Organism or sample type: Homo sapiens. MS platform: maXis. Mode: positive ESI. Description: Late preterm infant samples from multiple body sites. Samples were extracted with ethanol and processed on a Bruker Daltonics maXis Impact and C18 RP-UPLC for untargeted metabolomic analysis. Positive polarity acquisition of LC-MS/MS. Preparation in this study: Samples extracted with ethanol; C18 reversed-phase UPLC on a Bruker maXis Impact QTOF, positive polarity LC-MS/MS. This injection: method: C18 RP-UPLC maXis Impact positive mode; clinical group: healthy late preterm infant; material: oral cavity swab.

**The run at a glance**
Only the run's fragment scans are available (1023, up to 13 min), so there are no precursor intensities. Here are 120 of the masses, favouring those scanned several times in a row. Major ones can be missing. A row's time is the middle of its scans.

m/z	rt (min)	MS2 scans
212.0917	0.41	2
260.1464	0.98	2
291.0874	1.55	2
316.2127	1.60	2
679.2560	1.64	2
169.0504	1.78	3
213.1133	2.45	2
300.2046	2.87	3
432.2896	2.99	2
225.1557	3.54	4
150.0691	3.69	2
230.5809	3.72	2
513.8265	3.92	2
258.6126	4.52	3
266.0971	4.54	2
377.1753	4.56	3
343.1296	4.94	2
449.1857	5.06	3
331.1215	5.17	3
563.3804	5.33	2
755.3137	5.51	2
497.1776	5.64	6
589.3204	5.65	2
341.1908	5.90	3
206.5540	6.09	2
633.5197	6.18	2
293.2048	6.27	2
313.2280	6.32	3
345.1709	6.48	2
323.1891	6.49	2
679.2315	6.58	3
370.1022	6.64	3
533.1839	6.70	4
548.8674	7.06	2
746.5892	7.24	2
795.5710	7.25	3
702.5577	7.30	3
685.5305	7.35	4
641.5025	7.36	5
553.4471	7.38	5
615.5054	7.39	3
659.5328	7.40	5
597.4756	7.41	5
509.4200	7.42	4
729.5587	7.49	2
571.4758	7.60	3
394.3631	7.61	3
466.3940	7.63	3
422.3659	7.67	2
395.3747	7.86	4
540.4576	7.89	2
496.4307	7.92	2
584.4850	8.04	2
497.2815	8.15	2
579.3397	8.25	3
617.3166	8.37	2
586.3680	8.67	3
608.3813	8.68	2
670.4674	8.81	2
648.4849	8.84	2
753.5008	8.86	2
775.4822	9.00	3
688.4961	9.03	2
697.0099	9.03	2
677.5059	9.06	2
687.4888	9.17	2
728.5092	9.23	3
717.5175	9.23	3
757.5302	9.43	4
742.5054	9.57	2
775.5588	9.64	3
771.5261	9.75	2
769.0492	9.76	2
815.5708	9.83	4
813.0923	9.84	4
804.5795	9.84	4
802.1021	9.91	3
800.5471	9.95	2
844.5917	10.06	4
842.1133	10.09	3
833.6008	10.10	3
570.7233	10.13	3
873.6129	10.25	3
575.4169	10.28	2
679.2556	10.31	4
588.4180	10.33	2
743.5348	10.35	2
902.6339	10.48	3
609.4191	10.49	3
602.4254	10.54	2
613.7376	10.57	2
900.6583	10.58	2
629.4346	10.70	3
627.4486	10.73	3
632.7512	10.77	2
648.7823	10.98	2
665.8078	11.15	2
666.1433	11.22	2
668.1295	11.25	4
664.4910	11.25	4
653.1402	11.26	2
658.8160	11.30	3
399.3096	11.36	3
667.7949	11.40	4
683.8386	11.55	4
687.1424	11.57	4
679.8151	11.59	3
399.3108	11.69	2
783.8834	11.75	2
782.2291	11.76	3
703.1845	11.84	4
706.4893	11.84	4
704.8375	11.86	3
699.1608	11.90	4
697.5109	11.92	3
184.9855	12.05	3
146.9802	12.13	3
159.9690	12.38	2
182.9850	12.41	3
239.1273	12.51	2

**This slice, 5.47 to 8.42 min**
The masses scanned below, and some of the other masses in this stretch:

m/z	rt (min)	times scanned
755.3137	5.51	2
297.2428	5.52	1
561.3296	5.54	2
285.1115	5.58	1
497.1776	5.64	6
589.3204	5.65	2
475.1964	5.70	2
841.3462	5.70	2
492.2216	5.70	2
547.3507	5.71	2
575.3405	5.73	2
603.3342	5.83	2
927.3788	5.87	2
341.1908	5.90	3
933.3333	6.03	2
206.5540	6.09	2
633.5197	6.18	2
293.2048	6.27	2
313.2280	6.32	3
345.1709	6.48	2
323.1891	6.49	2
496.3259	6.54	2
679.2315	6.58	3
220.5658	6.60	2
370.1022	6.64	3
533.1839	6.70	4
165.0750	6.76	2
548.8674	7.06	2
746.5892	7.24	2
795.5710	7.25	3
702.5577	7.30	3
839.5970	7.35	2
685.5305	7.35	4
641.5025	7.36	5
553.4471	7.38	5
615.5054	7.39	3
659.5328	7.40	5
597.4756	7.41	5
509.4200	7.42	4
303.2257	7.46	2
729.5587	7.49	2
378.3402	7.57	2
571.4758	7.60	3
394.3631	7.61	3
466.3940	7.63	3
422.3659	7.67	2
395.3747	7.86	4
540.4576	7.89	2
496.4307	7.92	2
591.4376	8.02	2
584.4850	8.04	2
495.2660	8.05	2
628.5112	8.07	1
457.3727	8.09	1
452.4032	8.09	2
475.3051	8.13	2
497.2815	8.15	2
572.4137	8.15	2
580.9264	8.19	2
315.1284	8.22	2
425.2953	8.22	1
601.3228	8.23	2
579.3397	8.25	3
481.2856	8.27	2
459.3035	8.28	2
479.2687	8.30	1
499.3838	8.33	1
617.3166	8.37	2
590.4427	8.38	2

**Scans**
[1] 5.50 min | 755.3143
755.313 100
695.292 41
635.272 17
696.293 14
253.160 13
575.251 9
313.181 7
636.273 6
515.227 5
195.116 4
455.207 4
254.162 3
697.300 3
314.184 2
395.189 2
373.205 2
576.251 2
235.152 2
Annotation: Ion formula probably C34H52NaO17+. Confidence 0.67.

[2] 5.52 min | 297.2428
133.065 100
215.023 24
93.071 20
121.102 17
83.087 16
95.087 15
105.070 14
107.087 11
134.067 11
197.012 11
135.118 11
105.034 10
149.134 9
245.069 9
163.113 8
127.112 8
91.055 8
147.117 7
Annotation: The ion is C18H33O3+. Confidence 1.00.
Peak assignments:
- m/z 83.087 C6H11+
- m/z 91.055 C7H7+
- m/z 93.071 C7H9+
- m/z 95.087 C7H11+
- m/z 105.034 C7H5O+
- m/z 105.070 C8H9+
- m/z 107.087 C8H11+ (C10H22O3 lost)
- m/z 121.102 C9H13+ (C9H20O3 lost)
- m/z 127.112 C8H15O+ (C10H18O2 lost)
- m/z 133.065 C9H9O+
- m/z 135.118 C10H15+ (C8H18O3 lost)
- m/z 147.117 C11H15+
- m/z 149.134 C11H17+ (C7H16O3 lost)
- m/z 163.113 C11H15O+

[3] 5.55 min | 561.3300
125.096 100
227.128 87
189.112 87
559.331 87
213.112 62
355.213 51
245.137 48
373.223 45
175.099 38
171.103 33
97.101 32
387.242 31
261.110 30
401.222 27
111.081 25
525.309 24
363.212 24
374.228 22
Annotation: Ion formula probably C28H49O11+.
Peak assignments:
- m/z 97.101 C7H13+
- m/z 111.081 C7H11O+
- m/z 125.096 C8H13O+
- m/z 171.103 C9H15O3+
- m/z 175.099 C8H15O4+
- m/z 189.112 C9H17O4+
- m/z 213.112 C11H17O4+
- m/z 227.128 C12H19O4+
- m/z 245.137 C12H21O5+
- m/z 261.110 C15H17O4+
- m/z 355.213 C19H31O6+
- m/z 373.223 C19H33O7+ (C9H16O4 lost)
- m/z 387.242 C20H35O7+ (C8H14O4 lost)
- m/z 401.222 C20H33O8+ (C8H16O3 lost)
- m/z 525.309 C28H45O9+ (2 H2O lost)

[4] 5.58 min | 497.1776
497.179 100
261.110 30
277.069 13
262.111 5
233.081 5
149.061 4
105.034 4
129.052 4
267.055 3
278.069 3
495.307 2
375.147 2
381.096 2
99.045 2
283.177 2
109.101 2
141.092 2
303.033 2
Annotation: Likely formula C25H30O9 ([M+Na]+, ion C25H30NaO9+). Confidence 0.87. Class: Benzene and substituted derivatives. A better scan would help confirm this.
Peak assignments:
- m/z 99.045 C5H7O2+
- m/z 105.034 C7H5O+
- m/z 129.052 C4H10NaO3+
- m/z 141.092 C8H13O2+
- m/z 149.061 C9H9O2+
- m/z 375.147 C20H23O7+ (C5H7NaO2 lost)
- m/z 381.096 C19H18NaO7+ (C6H12O2 lost)
- m/z 497.179 precursor

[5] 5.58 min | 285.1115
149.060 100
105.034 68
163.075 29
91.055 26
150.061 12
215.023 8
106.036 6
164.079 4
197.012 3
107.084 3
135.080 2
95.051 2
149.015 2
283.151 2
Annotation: Likely formula C17H16O4 ([M+H]+, ion C17H17O4+). Confidence 0.99.
Ranked candidates for C17H16O4 [M+H]+:
- 2-(2-phenylacetyl)oxyethyl benzoate, O=C(Cc1ccccc1)OCCOC(=O)c1ccccc1: 0.46
- not listed: 0.54
Peak assignments:
- m/z 91.055 C7H7+ (C10H10O4 lost)
- m/z 105.034 C7H5O+ (C10H12O3 lost)
- m/z 149.060 C9H9O2+ (C8H8O2 lost)
- m/z 163.075 C10H11O2+ (C7H6O2 lost)

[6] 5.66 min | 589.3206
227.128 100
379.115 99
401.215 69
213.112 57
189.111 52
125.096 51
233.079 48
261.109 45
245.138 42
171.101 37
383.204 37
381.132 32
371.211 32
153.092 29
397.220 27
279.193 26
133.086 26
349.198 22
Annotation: Ion formula probably C29H49O12+.
Peak assignments:
- m/z 125.096 C8H13O+
- m/z 133.086 C6H13O3+
- m/z 153.092 C9H13O2+
- m/z 171.101 C9H15O3+
- m/z 189.111 C9H17O4+
- m/z 213.112 C11H17O4+
- m/z 227.128 C12H19O4+
- m/z 233.079 C13H13O4+
- m/z 245.138 C12H21O5+
- m/z 279.193 C17H27O3+
- m/z 349.198 C20H29O5+
- m/z 371.211 C19H31O7+
- m/z 383.204 C20H31O7+
- m/z 397.220 C21H33O7+ (C8H16O5 lost)
- m/z 401.215 C20H33O8+ (C9H16O4 lost)

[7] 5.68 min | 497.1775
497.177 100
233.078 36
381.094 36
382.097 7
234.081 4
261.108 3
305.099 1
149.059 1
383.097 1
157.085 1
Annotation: Likely formula C25H30O9 ([M+Na]+, ion C25H30NaO9+). Confidence 0.92. Class: Benzene and substituted derivatives.
Peak assignments:
- m/z 233.078 C11H14NaO4+
- m/z 261.108 C13H18NaO4+
- m/z 305.099 C14H18NaO6+ (C11H12O3 lost)
- m/z 381.094 C19H18NaO7+ (C6H12O2 lost)
- m/z 497.177 precursor

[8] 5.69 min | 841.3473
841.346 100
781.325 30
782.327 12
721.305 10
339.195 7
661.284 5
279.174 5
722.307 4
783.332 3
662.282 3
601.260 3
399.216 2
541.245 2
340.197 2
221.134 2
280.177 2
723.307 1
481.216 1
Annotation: Neutral losses: C2H4O2 to 781.325, C6H12O6 to 661.284.

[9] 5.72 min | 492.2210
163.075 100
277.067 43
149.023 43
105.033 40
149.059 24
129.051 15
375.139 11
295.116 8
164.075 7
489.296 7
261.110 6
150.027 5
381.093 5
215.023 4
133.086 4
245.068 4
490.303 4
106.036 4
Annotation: Elutes with scan 4, and together they fit one molecule, C25H30O9, as [M+Na]+ there and [M+NH4]+ here. So this ion is probably C25H34NO9+.
Peak assignments:
- m/z 105.033 C7H5O+
- m/z 133.086 C6H13O3+
- m/z 149.023 C8H5O3+
- m/z 149.059 C9H9O2+
- m/z 163.075 C10H11O2+
- m/z 245.068 C10H13O7+
- m/z 261.110 C15H17O4+
- m/z 295.116 C15H19O6+ (C10H15NO3 lost)

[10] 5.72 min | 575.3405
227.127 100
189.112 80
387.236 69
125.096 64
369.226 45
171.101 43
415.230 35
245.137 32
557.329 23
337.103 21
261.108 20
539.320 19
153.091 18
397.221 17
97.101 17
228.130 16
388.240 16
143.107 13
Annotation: Ion formula probably C29H51O11+.
Peak assignments:
- m/z 97.101 C7H13+
- m/z 125.096 C8H13O+
- m/z 143.107 C8H15O2+
- m/z 153.091 C9H13O2+
- m/z 171.101 C9H15O3+
- m/z 189.112 C9H17O4+
- m/z 227.127 C12H19O4+
- m/z 245.137 C12H21O5+
- m/z 369.226 C20H33O6+
- m/z 387.236 C20H35O7+ (C9H16O4 lost)
- m/z 397.221 C21H33O7+ (C8H18O4 lost)
- m/z 415.230 C21H35O8+ (C8H16O3 lost)
- m/z 539.320 C29H47O9+ (2 H2O lost)
- m/z 557.329 C29H49O10+ (H2O lost)

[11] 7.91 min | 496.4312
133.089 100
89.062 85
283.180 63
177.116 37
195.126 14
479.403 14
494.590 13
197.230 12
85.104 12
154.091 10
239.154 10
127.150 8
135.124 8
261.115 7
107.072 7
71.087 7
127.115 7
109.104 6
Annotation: Neutral losses: NH3 to 479.403. Low-mass fragments fit 127.150 C9H19+, 71.087 C5H11+.

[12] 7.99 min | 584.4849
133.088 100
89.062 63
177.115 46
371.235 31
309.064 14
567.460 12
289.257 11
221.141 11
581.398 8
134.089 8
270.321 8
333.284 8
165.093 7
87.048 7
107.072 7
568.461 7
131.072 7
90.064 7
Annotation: Neutral losses: NH3 to 567.460. Low-mass fragments fit 89.062 C4H9O2+.

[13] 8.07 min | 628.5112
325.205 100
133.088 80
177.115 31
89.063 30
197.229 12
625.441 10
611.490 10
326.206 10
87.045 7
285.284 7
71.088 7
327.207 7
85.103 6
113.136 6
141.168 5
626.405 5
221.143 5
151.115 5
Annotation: Neutral losses: NH3 to 611.490. Low-mass fragments fit 87.045 C4H7O2+, 85.103 C6H13+.

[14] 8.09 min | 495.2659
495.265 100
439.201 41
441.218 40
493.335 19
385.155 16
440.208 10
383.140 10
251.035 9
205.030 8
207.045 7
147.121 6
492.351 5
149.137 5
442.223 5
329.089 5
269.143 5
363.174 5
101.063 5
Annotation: Ion formula probably C30H40O4P+. A better scan would help confirm this. Confidence 0.78.
Ranked candidates for C30H39O4P [M+H]+:
- tris(4-tert-butylphenyl) phosphate, CC(C)(C)c1ccc(OP(=O)(Oc2ccc(C(C)(C)C)cc2)Oc2ccc(C(C)(C)C)cc2)cc1: 0.25
- tris[4-(2-methylpropyl)phenyl] phosphate, CC(C)Cc1ccc(OP(=O)(Oc2ccc(CC(C)C)cc2)Oc2ccc(CC(C)C)cc2)cc1: 0.09
- Tris(tert-butylphenyl) phosphate, CC(C)(C)c1ccccc1OP(=O)(Oc1ccccc1C(C)(C)C)Oc1ccccc1C(C)(C)C: 0.04
- not listed: 0.62
Peak assignments:
- m/z 383.140 C22H24O4P+ (C8H16 lost)
- m/z 385.155 C22H26O4P+ (C8H14 lost)
- m/z 439.201 C26H32O4P+ (C4H8 lost)
- m/z 441.218 C26H34O4P+ (C4H6 lost)
- m/z 495.265 precursor

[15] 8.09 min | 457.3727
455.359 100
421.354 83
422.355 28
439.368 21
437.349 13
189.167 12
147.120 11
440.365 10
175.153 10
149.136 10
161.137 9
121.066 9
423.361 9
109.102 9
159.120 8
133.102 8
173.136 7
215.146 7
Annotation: Neutral losses: 2 H2O to 421.354. Low-mass fragments fit 109.102 C8H13+. Tentative formulas, best first: C27H53O3S+ 0.24.

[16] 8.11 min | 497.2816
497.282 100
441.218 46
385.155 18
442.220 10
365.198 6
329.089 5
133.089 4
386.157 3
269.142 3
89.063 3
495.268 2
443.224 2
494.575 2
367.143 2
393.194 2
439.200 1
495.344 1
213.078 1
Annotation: Tentatively bis(2,4-ditert-butylphenyl) hydrogen phosphate, CC(C)(C)c1ccc(OP(=O)(O)Oc2ccc(C(C)(C)C)cc2C(C)(C)C)c(C(C)(C)C)c1 (C28H43O4P, [M+Na]+). Confidence 0.54. Class: Organic phosphoric acids and derivatives. This ion alone may not settle the call.
Peak assignments:
- m/z 329.089 C16H19NaO4P+ (C12H24 lost)
- m/z 385.155 C20H27NaO4P+ (C8H16 lost)
- m/z 441.218 C24H35NaO4P+ (C4H8 lost)
- m/z 497.282 precursor

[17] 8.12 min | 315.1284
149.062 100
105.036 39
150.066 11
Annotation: Tentative formulas, best first: C16H19N4OS+ 0.27.

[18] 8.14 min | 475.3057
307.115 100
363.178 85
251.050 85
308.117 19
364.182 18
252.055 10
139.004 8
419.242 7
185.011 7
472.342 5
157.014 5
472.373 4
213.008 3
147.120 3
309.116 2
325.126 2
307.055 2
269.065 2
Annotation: Tentative formulas, best first: C28H43O6+ 0.49.

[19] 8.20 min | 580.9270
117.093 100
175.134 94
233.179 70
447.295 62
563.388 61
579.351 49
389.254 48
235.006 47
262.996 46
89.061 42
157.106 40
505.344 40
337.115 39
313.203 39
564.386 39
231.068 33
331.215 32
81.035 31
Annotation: Low-mass fragments fit 117.093 C6H13O2+, 89.061 C4H9O2+.

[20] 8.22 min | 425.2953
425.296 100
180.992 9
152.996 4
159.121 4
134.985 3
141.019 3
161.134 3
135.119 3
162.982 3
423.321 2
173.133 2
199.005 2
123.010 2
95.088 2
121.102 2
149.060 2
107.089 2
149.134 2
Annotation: Low-mass fragments fit 149.134 C11H17+, 135.119 C10H15+, 121.102 C9H13+.

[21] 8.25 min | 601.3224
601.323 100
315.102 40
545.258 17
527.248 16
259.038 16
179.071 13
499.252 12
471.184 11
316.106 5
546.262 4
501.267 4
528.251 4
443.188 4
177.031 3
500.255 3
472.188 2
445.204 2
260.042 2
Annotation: Neutral losses: C4H8 to 545.258. Tentative formulas, best first: C28H50NaO12+ 0.09.

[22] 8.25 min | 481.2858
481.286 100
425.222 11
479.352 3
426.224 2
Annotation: Ion formula probably C32H37N2O2+. A better scan would help confirm this. Confidence 0.71.
Ranked candidates for C32H36N2O2 [M+H]+:
- 4-[4-(4-butoxyanilino)phenyl]-N-(4-butoxyphenyl)aniline, CCCCOc1ccc(Nc2ccc(-c3ccc(Nc4ccc(OCCCC)cc4)cc3)cc2)cc1: 0.06
- CCCCn1c2cc3c(=O)c4c(C)cc(C)cc4n(CCCC)c3cc2c(=O)c2c(C)cc(C)cc21: 0.05
- 2,5,9-tributyl-12H-quinolino[2,3-b]acridine-7,14-dione, CCCCc1ccc2[nH]c3cc4c(=O)c5cc(CCCC)ccc5n(CCCC)c4cc3c(=O)c2c1: 0.03
- not listed: 0.86
Peak assignments:
- m/z 425.222 C28H29N2O2+ (C4H8 lost)
- m/z 481.286 precursor

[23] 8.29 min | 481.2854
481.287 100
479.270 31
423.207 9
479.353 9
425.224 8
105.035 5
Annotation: Likely formula C32H36N2O2 ([M+H]+, ion C32H37N2O2+).

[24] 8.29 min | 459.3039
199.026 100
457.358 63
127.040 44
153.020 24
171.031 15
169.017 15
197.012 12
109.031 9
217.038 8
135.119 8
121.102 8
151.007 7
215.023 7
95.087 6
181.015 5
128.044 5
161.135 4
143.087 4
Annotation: Low-mass fragments fit 135.119 C10H15+, 121.102 C9H13+, 95.087 C7H11+.

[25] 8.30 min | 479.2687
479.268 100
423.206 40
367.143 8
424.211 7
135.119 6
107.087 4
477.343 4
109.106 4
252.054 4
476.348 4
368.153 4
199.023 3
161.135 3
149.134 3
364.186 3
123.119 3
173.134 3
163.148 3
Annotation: Neutral losses: C4H8 to 423.206. Low-mass fragments fit 149.134 C11H17+, 135.119 C10H15+, 107.087 C8H11+.

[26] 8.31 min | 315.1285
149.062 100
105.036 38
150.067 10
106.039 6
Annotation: Tentative formulas, best first: C16H19N4OS+ 0.29.

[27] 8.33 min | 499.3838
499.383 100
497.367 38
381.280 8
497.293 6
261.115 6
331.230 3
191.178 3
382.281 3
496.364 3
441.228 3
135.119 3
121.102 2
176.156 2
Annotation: Ion formula probably C32H51O4+. A better scan would help confirm this.

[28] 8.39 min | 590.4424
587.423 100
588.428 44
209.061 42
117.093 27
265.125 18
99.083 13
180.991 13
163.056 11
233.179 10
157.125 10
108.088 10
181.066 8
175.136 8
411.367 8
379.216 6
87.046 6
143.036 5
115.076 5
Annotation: Low-mass fragments fit 117.093 C6H13O2+, 87.046 C4H7O2+.

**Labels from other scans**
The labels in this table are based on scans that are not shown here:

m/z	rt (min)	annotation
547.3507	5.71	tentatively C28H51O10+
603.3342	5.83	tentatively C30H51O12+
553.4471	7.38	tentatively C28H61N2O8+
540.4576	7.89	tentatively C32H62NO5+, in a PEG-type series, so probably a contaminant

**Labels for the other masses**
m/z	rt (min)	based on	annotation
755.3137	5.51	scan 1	tentatively C34H52NaO17+
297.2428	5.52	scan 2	C18H33O3+
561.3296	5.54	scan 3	tentatively C28H49O11+
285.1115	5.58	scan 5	probably C17H16O4 [M+H]+
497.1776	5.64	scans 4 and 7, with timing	probably [M+Na]+ of the molecule that gives 492.2216 (C25H30O9)
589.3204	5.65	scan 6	tentatively C29H49O12+
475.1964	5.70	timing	probably [M+H]+ of the molecule that gives 492.2216 (C25H30O9)
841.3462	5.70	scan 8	unknown
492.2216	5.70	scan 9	probably C25H30O9 [M+NH4]+
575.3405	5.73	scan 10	tentatively C29H51O11+
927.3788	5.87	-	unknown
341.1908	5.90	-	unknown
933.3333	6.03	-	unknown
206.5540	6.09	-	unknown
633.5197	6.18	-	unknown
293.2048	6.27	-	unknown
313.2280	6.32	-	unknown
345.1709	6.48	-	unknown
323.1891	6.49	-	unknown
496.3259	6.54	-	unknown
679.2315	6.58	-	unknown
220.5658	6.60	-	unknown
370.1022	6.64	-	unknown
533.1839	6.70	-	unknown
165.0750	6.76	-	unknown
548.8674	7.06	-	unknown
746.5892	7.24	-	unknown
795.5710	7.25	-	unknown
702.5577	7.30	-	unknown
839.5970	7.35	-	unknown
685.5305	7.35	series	likely a PEG-type polymer or detergent, in a series 44.026 Da apart in neutral mass
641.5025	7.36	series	likely a PEG-type polymer or detergent, in a series 44.026 Da apart in neutral mass
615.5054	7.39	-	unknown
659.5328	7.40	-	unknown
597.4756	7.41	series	likely a PEG-type polymer or detergent, in a series 44.026 Da apart in neutral mass
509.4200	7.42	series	likely a PEG-type polymer or detergent, in a series 44.026 Da apart in neutral mass
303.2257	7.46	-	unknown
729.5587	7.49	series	likely a PEG-type polymer or detergent, in a series 44.026 Da apart in neutral mass
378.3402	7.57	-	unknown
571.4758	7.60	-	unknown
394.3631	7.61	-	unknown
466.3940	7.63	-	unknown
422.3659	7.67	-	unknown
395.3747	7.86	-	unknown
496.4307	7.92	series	likely a PEG-type polymer or detergent, in a series 44.026 Da apart in neutral mass
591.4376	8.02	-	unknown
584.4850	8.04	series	likely a PEG-type polymer or detergent, in a series 44.026 Da apart in neutral mass
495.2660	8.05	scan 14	tentatively C30H40O4P+
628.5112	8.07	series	likely a PEG-type polymer or detergent, in a series 44.026 Da apart in neutral mass
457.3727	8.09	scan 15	unknown
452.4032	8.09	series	likely a PEG-type polymer or detergent, in a series 44.026 Da apart in neutral mass
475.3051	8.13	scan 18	unknown
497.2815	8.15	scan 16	tentatively bis(2,4-ditert-butylphenyl) hydrogen phosphate, C28H43O4P [M+Na]+, usually a lab contaminant
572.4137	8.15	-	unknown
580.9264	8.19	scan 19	unknown
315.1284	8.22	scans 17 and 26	unknown
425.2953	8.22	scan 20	unknown
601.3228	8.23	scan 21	unknown
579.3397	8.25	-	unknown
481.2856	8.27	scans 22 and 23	probably C32H36N2O2 [M+H]+
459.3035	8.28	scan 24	unknown
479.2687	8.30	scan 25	unknown
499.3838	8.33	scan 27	tentatively C32H51O4+
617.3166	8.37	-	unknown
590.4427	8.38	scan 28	unknown

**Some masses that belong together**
- At 5.70 min, 3 masses probably come from one molecule, C25H30O9: 492.2216 [M+NH4]+, 475.1964 [M+H]+ and 497.1776 [M+Na]+.